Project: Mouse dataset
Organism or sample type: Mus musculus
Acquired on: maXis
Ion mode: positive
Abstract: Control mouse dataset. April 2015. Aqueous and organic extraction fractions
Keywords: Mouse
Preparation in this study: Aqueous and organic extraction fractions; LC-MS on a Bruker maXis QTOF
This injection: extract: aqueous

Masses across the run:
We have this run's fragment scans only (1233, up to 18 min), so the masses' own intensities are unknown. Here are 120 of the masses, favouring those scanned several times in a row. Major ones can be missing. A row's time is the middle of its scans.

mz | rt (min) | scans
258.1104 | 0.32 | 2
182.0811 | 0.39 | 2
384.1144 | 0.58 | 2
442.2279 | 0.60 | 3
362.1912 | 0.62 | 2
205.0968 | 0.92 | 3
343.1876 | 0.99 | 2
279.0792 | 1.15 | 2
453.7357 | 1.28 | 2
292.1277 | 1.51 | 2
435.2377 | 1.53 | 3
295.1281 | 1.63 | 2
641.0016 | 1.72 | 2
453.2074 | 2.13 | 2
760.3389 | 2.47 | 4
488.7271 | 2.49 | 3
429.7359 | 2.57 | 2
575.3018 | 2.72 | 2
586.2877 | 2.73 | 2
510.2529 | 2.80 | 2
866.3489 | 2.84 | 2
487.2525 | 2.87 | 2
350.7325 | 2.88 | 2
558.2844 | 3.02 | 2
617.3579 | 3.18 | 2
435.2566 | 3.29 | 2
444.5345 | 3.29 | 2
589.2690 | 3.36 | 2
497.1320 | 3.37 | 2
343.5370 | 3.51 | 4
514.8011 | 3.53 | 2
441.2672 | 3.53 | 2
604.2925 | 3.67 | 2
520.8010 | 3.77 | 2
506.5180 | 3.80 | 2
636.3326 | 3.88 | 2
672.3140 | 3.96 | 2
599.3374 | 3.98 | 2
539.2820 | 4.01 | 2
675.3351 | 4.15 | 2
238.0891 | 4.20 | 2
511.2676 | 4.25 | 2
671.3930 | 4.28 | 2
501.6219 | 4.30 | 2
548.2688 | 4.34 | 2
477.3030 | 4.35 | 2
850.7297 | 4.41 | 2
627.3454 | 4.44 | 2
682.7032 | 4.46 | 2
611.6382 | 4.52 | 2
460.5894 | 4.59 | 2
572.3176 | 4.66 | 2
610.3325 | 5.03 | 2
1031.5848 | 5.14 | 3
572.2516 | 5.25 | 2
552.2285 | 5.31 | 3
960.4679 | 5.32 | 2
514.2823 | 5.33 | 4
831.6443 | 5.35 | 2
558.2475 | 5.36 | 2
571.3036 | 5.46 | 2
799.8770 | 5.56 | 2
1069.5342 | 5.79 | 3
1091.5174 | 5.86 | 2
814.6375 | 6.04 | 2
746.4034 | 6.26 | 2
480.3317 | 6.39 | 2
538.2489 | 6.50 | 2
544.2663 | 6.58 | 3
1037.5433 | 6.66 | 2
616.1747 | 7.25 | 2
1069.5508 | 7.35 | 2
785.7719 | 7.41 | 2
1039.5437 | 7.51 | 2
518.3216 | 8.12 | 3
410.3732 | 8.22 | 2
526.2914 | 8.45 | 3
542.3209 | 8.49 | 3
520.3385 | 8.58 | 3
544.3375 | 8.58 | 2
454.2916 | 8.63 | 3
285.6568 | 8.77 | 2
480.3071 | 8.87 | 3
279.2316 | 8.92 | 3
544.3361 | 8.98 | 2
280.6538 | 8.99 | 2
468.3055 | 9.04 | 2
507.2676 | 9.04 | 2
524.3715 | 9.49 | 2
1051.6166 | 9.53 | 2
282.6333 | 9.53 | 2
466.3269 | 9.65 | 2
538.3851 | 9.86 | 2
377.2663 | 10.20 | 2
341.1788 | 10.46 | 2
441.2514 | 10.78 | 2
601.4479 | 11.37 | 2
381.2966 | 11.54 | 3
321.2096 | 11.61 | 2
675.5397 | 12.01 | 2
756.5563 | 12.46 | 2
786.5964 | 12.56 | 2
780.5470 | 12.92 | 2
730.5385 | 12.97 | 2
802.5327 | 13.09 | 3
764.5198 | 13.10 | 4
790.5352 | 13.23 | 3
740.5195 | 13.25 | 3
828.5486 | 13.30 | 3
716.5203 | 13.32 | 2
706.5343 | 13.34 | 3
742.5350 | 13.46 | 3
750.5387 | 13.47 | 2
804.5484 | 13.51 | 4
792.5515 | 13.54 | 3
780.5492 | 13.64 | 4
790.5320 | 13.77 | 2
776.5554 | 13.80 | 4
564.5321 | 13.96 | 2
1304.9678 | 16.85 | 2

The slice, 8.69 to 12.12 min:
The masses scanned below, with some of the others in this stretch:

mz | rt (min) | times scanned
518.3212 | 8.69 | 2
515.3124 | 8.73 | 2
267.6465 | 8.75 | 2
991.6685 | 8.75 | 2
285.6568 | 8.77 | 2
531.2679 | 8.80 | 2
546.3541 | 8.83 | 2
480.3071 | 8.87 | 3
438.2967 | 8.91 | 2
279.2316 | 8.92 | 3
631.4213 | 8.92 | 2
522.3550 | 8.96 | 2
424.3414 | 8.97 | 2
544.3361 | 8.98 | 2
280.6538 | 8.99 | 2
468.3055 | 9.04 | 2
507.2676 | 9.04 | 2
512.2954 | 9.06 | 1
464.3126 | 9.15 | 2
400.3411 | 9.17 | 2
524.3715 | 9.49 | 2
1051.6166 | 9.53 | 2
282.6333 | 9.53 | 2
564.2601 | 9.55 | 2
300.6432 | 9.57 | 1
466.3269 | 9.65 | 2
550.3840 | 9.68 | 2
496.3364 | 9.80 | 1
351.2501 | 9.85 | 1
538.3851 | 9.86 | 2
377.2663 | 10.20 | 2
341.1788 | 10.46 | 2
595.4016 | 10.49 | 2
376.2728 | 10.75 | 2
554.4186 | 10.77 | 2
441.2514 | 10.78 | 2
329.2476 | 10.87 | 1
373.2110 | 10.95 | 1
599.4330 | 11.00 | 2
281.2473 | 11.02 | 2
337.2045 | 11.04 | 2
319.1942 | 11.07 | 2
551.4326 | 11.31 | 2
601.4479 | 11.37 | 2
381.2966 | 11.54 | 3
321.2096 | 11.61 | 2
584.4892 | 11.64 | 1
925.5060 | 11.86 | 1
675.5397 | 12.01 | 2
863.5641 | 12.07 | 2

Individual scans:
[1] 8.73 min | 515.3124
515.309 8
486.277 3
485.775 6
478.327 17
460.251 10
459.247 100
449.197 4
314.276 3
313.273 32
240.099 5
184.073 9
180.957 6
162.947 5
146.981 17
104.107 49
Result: Precursor loses C4H8 to 459.247. By mass alone: 104.107 C5H14NO+.

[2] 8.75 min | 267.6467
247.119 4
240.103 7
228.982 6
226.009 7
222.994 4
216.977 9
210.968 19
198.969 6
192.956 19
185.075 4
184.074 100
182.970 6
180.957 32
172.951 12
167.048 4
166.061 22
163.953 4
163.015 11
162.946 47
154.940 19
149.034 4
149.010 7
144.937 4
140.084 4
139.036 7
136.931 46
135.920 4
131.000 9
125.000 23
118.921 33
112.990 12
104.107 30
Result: Likely inorganic or metal-containing ion. A better scan would help confirm this. Confidence 0.67.

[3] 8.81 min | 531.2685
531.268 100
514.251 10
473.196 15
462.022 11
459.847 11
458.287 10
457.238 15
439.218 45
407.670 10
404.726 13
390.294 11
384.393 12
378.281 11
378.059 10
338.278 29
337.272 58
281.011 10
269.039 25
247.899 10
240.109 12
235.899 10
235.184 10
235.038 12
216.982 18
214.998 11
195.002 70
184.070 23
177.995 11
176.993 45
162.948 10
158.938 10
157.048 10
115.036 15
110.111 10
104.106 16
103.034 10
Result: By mass alone: 104.106 C5H14NO+.

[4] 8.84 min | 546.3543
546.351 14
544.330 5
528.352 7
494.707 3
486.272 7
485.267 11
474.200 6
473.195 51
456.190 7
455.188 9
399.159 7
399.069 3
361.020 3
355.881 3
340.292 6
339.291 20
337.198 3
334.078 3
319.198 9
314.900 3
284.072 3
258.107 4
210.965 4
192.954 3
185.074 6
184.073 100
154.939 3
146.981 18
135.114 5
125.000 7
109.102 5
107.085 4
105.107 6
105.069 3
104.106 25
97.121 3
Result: Ion C28H53NO7P+, likely [M+H]+ of C28H52NO7P; structure open. Confidence 0.81.
Peaks: 104.106: C5H14NO+; 109.102: C8H13+; 125.000: C2H6O4P+; 258.107: C8H21NO6P+; 339.291: C21H39O3+; 546.351: C28H53NO7P+ precursor

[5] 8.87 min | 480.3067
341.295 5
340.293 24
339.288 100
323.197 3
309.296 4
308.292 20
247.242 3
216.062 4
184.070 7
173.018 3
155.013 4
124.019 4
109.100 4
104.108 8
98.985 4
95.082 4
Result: Ion formula C23H47NO7P+; adduct and structure open. Confidence 0.98. Likely class: Glycerophospholipids. A better scan would help confirm this.
Peaks: 104.108: C5H14NO+; 216.062: C5H15NO6P+; 308.292: C20H38NO+ (C3H9O6P lost); 339.288: C21H39O3+ (C2H8NO4P lost)

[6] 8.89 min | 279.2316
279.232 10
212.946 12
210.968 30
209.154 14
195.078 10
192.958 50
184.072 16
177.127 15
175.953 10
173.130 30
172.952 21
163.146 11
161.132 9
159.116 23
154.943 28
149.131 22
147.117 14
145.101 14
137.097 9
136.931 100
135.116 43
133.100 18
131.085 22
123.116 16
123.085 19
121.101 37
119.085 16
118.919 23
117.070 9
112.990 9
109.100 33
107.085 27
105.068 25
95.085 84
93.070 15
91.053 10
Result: Ion formula C18H31O2+; adduct and structure open. Confidence 0.90.
Peaks: 91.053: C7H7+ (C11H24O2 lost); 93.070: C7H9+ (C11H22O2 lost); 95.085: C7H11+ (C11H20O2 lost); 105.068: C8H9+ (C10H22O2 lost); 107.085: C8H11+ (C10H20O2 lost); 109.100: C8H13+ (C10H18O2 lost); 117.070: C9H9+; 119.085: C9H11+ (C9H20O2 lost); 121.101: C9H13+ (C9H18O2 lost); 123.116: C9H15+ (C9H16O2 lost); 131.085: C10H11+; 133.100: C10H13+ (C8H18O2 lost); 135.116: C10H15+ (C8H16O2 lost); 137.097: C9H13O+ (C9H18O lost); 145.101: C11H13+; 147.117: C11H15+ (C7H16O2 lost); 149.131: C11H17+ (C7H14O2 lost); 161.132: C12H17+ (C6H14O2 lost); 163.146: C12H19+ (C6H12O2 lost); 177.127: C12H17O+ (C6H14O lost); 209.154: C13H21O2+ (C5H10 lost); 279.232: C18H31O2+ precursor

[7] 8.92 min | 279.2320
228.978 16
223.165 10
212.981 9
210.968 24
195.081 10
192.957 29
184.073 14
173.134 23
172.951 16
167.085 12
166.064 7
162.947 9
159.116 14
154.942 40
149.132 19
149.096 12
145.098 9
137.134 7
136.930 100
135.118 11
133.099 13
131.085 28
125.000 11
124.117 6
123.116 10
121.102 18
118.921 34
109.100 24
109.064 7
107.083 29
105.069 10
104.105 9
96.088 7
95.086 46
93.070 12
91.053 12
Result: Ion formula C18H31O2+; adduct and structure open. Some main peaks are unassigned, so the spectrum may be mixed.

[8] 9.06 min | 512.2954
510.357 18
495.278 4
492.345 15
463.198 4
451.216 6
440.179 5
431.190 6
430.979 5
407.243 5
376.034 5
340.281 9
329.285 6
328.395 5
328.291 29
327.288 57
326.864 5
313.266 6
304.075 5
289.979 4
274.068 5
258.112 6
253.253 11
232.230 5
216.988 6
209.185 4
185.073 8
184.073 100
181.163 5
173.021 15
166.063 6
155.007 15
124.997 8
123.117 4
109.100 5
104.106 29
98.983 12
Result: Tentatively the lipid LPS 17:0 (C23H46NO9P, [M+H]+). Confidence 0.68.
Peaks: 98.983: H4O4P+; 104.106: C5H14NO+; 109.100: C8H13+; 123.117: C9H15+; 124.997: C2H6O4P+; 184.073: C5H15NO4P+; 216.988: C7H6O6P+; 253.253: C17H33O+; 304.075: C8H19NO9P+; 327.288: C20H39O3+ (C3H8NO6P lost); 340.281: C20H38NO3+ (C3H9O6P lost); 407.243: C23H35O6+

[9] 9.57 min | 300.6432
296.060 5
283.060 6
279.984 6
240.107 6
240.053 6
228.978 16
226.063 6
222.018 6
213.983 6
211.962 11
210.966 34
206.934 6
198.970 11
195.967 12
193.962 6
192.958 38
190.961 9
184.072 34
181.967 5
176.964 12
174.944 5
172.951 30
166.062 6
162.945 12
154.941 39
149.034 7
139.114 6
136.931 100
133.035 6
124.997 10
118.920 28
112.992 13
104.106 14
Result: Likely inorganic or metal-containing ion. Confidence 0.80.

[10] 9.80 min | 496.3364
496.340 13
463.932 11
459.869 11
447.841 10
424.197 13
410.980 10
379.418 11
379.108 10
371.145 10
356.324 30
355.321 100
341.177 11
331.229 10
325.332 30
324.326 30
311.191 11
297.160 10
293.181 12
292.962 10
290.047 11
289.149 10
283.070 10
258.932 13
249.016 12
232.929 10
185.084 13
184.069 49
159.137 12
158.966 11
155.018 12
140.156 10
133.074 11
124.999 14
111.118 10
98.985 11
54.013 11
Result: Tentative composition C24H51NO7P+.

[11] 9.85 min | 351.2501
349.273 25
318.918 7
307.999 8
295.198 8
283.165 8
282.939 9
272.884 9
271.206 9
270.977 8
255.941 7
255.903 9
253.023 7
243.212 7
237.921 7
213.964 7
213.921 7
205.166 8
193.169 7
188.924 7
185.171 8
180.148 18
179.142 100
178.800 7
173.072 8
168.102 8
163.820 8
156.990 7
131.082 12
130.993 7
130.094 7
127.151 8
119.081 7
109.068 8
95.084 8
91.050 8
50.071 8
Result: Tentative composition C21H35O4+. A better scan would help confirm this. Confidence 0.61.
Peaks: 95.084: C7H11+; 179.142: C12H19O+ (C9H16O3 lost); 243.212: C18H27+ (C3H8O4 lost); 271.206: C19H27O+

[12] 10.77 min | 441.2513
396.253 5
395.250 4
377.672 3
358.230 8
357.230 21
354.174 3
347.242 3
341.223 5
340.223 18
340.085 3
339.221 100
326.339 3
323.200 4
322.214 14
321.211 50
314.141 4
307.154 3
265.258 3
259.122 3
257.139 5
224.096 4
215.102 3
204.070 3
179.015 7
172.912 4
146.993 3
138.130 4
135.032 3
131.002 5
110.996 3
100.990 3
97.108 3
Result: Ranked ion formulas (unconfirmed): C20H43O6P2+ 0.26.

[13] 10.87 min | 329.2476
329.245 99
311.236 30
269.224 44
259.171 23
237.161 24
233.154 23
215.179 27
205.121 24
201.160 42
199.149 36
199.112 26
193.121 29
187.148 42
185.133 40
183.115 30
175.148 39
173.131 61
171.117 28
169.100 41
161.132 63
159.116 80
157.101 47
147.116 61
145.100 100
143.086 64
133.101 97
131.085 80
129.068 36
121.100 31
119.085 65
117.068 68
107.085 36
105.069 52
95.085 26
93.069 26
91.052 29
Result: C22H32O2, [M+H]+: FA 22:6 or an isomer (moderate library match). Belongs to fatty acid.
Peaks: 91.052: C7H7+; 93.069: C7H9+; 95.085: C7H11+; 105.069: C8H9+; 107.085: C8H11+; 117.068: C9H9+; 119.085: C9H11+; 121.100: C9H13+; 129.068: C10H9+; 131.085: C10H11+ (C12H22O2 lost); 133.101: C10H13+ (C12H20O2 lost); 143.086: C11H11+ (C11H22O2 lost); 145.100: C11H13+ (C11H20O2 lost); 147.116: C11H15+ (C11H18O2 lost); 157.101: C12H13+ (C10H20O2 lost); 159.116: C12H15+ (C10H18O2 lost); 161.132: C12H17+ (C10H16O2 lost); 169.100: C13H13+ (C9H20O2 lost); 171.117: C13H15+ (C9H18O2 lost); 173.131: C13H17+ (C9H16O2 lost); 175.148: C13H19+ (C9H14O2 lost); 183.115: C14H15+ (C8H18O2 lost); 185.133: C14H17+ (C8H16O2 lost); 187.148: C14H19+ (C8H14O2 lost); 205.121: C13H17O2+ (C9H16 lost); 215.179: C16H23+ (C6H10O2 lost); 233.154: C15H21O2+ (C7H12 lost); 269.224: C20H29+ (C2H4O2 lost); 311.236: C22H31O+ (H2O lost); 329.245: C22H33O2+ precursor

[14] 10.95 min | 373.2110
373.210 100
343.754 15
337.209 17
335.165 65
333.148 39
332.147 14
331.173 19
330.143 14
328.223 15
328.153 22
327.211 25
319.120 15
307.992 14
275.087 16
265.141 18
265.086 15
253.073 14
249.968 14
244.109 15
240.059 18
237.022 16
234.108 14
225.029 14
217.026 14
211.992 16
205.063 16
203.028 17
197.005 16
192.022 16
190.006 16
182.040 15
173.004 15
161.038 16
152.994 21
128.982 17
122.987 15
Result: Appears at about the same time as scan 13, and together they fit one molecule, C22H32O2, as [M+H]+ there and [M+2Na-H]+ here. From this scan alone: Precursor loses C2H7N to 328.153.

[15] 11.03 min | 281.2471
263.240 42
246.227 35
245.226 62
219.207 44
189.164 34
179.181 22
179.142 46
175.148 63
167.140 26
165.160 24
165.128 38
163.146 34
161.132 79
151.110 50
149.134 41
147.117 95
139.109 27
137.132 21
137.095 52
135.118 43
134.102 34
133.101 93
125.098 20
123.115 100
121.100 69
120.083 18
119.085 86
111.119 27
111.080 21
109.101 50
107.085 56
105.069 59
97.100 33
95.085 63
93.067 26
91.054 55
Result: Level 3: C18H32O2 | [M+H]+ | FA 18:2 or isomer. The chain is known only by its carbons and double bonds. Class: fatty acid.
Peaks: 95.085: C7H11+ (C11H22O2 lost); 97.100: C7H13+ (C11H20O2 lost); 105.069: C8H9+; 107.085: C8H11+ (C10H22O2 lost); 109.101: C8H13+ (C10H20O2 lost); 111.080: C7H11O+ (C11H22O lost); 119.085: C9H11+; 121.100: C9H13+ (C9H20O2 lost); 123.115: C9H15+ (C9H18O2 lost); 133.101: C10H13+; 135.118: C10H15+ (C8H18O2 lost); 137.095: C9H13O+ (C9H20O lost); 137.132: C10H17+ (C8H16O2 lost); 147.117: C11H15+; 151.110: C10H15O+ (C8H18O lost); 163.146: C12H19+ (C6H14O2 lost); 165.128: C11H17O+ (C7H16O lost); 167.140: C11H19O+ (C7H14O lost); 179.142: C12H19O+ (C6H14O lost); 219.207: C16H27+ (C2H6O2 lost); 245.226: C18H29+ (2 H2O lost)

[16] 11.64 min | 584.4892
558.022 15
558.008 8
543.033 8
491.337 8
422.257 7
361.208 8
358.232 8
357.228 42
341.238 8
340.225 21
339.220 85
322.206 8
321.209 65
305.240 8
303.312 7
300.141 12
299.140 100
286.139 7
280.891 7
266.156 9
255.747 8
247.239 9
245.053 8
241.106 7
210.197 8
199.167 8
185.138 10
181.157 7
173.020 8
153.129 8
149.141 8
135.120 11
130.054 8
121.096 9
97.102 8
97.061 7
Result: By mass alone: 149.141 C5H17N4O+, 97.102 C7H13+.

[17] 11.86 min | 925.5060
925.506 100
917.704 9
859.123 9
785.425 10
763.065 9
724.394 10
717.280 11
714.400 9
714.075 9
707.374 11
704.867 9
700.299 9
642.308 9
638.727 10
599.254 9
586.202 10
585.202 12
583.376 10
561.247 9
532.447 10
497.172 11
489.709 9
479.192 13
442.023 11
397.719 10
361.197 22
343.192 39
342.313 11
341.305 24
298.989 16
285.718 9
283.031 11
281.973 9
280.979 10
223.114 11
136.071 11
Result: Tentatively CCCCCC=CCC=CCCCCCCCC(=O)OCC(O)COP(=O)(O)OCC(O)COP(=O)(O)OCC(O)COC(=O)CCCCCCCC=CCC=CCCCCC or a related isomer (C45H82O15P2, [M+H]+). A better scan would help confirm this. Confidence 0.62.
Possible structures for C45H82O15P2 [M+H]+ (probability): CCCCCC=CCC=CCCCCCCCC(=O)OCC(O)COP(=O)(O)OCC(O)COP(=O)(O)OCC(O)COC(=O)CCCCCCCC=CCC=CCCCCC, p=0.25; DLCL 36:4, CCCCCC=CC=CCCCCCCCCC(=O)OCC(O)COP(=O)(O)OCC(O)COP(=O)(O)OCC(O)COC(=O)CCCCCCCCC=CC=CCCCCC, p=0.03; CCC=CC=CC=CCCCCCCCCCC(=O)OCC(O)COP(=O)(O)OCC(O)COP(=O)(O)OCC(O)COC(=O)CCCCCCCCCC=CCCCCCC, p=0.03; not listed, p=0.69
Peaks: 341.305: C21H41O3+; 585.202: C20H43O15P2+; 599.254: C22H49O14P2+; 925.506: C45H83O15P2+ precursor

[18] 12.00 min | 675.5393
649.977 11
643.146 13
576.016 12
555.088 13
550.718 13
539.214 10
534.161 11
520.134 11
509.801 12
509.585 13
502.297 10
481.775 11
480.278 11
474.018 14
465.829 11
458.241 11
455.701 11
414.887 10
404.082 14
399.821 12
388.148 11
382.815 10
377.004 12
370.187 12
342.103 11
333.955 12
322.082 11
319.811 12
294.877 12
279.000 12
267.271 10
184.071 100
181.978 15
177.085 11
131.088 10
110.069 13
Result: sphingomyelin; SM 32:1;O2; C37H75N2O6P; [M+H]+.
Peaks: 184.071: C5H15NO4P+

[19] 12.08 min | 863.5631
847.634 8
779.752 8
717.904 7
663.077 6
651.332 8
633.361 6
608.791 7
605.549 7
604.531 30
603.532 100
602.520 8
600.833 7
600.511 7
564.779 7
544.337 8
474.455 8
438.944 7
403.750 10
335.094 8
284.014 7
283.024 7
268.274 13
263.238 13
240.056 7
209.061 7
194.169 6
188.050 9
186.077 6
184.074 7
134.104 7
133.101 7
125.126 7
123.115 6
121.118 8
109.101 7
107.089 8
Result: Ion C45H84O13P+, likely [M+H]+ of C45H83O13P; structure open. Confidence 0.76. Likely class: Glycerophospholipids.
Peaks: 109.101: C8H13+; 123.115: C9H15+; 133.101: C10H13+; 263.238: C18H31O+; 603.532: C39H71O4+; 605.549: C39H73O4+; 633.361: C28H58O13P+

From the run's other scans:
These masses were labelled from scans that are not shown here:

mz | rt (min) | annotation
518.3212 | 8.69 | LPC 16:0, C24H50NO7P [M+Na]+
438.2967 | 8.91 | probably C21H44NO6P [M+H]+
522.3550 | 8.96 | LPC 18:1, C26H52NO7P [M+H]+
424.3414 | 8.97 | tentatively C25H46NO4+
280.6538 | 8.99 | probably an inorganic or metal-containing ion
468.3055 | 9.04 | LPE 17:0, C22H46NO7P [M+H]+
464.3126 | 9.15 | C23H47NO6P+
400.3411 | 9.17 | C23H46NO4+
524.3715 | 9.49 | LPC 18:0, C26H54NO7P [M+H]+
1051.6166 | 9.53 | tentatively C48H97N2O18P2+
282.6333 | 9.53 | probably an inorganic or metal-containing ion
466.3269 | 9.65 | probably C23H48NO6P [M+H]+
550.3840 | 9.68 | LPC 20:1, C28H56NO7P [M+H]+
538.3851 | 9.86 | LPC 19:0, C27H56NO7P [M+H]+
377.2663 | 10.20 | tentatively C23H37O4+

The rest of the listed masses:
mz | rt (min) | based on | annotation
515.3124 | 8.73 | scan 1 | not assigned
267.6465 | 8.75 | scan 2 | probably an inorganic or metal-containing ion
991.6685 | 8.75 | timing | probably [2M+H]+ of the molecule that gives 518.3212 (LPC 16:0)
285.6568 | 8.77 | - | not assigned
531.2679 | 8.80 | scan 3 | not assigned
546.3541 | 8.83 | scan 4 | probably C28H52NO7P [M+H]+
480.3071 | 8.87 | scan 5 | probably C23H47NO7P+
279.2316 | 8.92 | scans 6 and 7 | C18H31O2+
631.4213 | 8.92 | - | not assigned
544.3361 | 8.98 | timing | probably [M+Na]+ of the molecule that gives 522.3550 (LPC 18:1)
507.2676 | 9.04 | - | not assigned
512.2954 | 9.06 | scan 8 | tentatively LPS 17:0, C23H46NO9P [M+H]+
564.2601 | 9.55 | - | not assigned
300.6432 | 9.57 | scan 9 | probably an inorganic or metal-containing ion
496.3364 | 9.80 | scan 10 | tentatively C24H51NO7P+
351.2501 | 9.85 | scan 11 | tentatively C21H35O4+
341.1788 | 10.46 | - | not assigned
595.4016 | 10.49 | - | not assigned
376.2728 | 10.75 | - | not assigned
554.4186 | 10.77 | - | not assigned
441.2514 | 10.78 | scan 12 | not assigned
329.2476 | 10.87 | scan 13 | tentatively FA 22:6 or an isomer, C22H32O2 [M+H]+
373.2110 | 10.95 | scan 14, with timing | probably [M+2Na-H]+ of the molecule that gives 329.2476 (tentatively FA 22:6 or an isomer)
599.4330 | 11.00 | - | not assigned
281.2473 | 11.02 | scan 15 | tentatively FA 18:2 or an isomer, C18H32O2 [M+H]+
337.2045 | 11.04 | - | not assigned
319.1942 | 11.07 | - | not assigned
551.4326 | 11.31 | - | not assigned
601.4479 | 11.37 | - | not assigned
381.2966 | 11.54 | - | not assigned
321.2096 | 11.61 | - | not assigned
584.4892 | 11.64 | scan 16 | not assigned
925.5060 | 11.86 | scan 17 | tentatively CCCCCC=CCC=CCCCCCCCC(=O)OCC(O)COP(=O)(O)OCC(O)COP(=O)(O)OCC(O)COC(=O)CCCCCCCC=CCC=CCCCCC or an isomer, C45H82O15P2 [M+H]+
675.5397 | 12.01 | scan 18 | SM 32:1;O2, C37H75N2O6P [M+H]+
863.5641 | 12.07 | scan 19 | probably C45H83O13P [M+H]+

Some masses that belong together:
- At 8.69 min, 2 masses probably come from one molecule, LPC 16:0 (C24H50NO7P): 518.3212 [M+Na]+ and 991.6685 [2M+H]+.
- At 8.96 min, 2 masses probably come from one molecule, LPC 18:1 (C26H52NO7P): 522.3550 [M+H]+ and 544.3361 [M+Na]+.
- At 10.87 min, 2 masses probably come from one molecule, tentatively FA 22:6 or an isomer (C22H32O2): 329.2476 [M+H]+ and 373.2110 [M+2Na-H]+.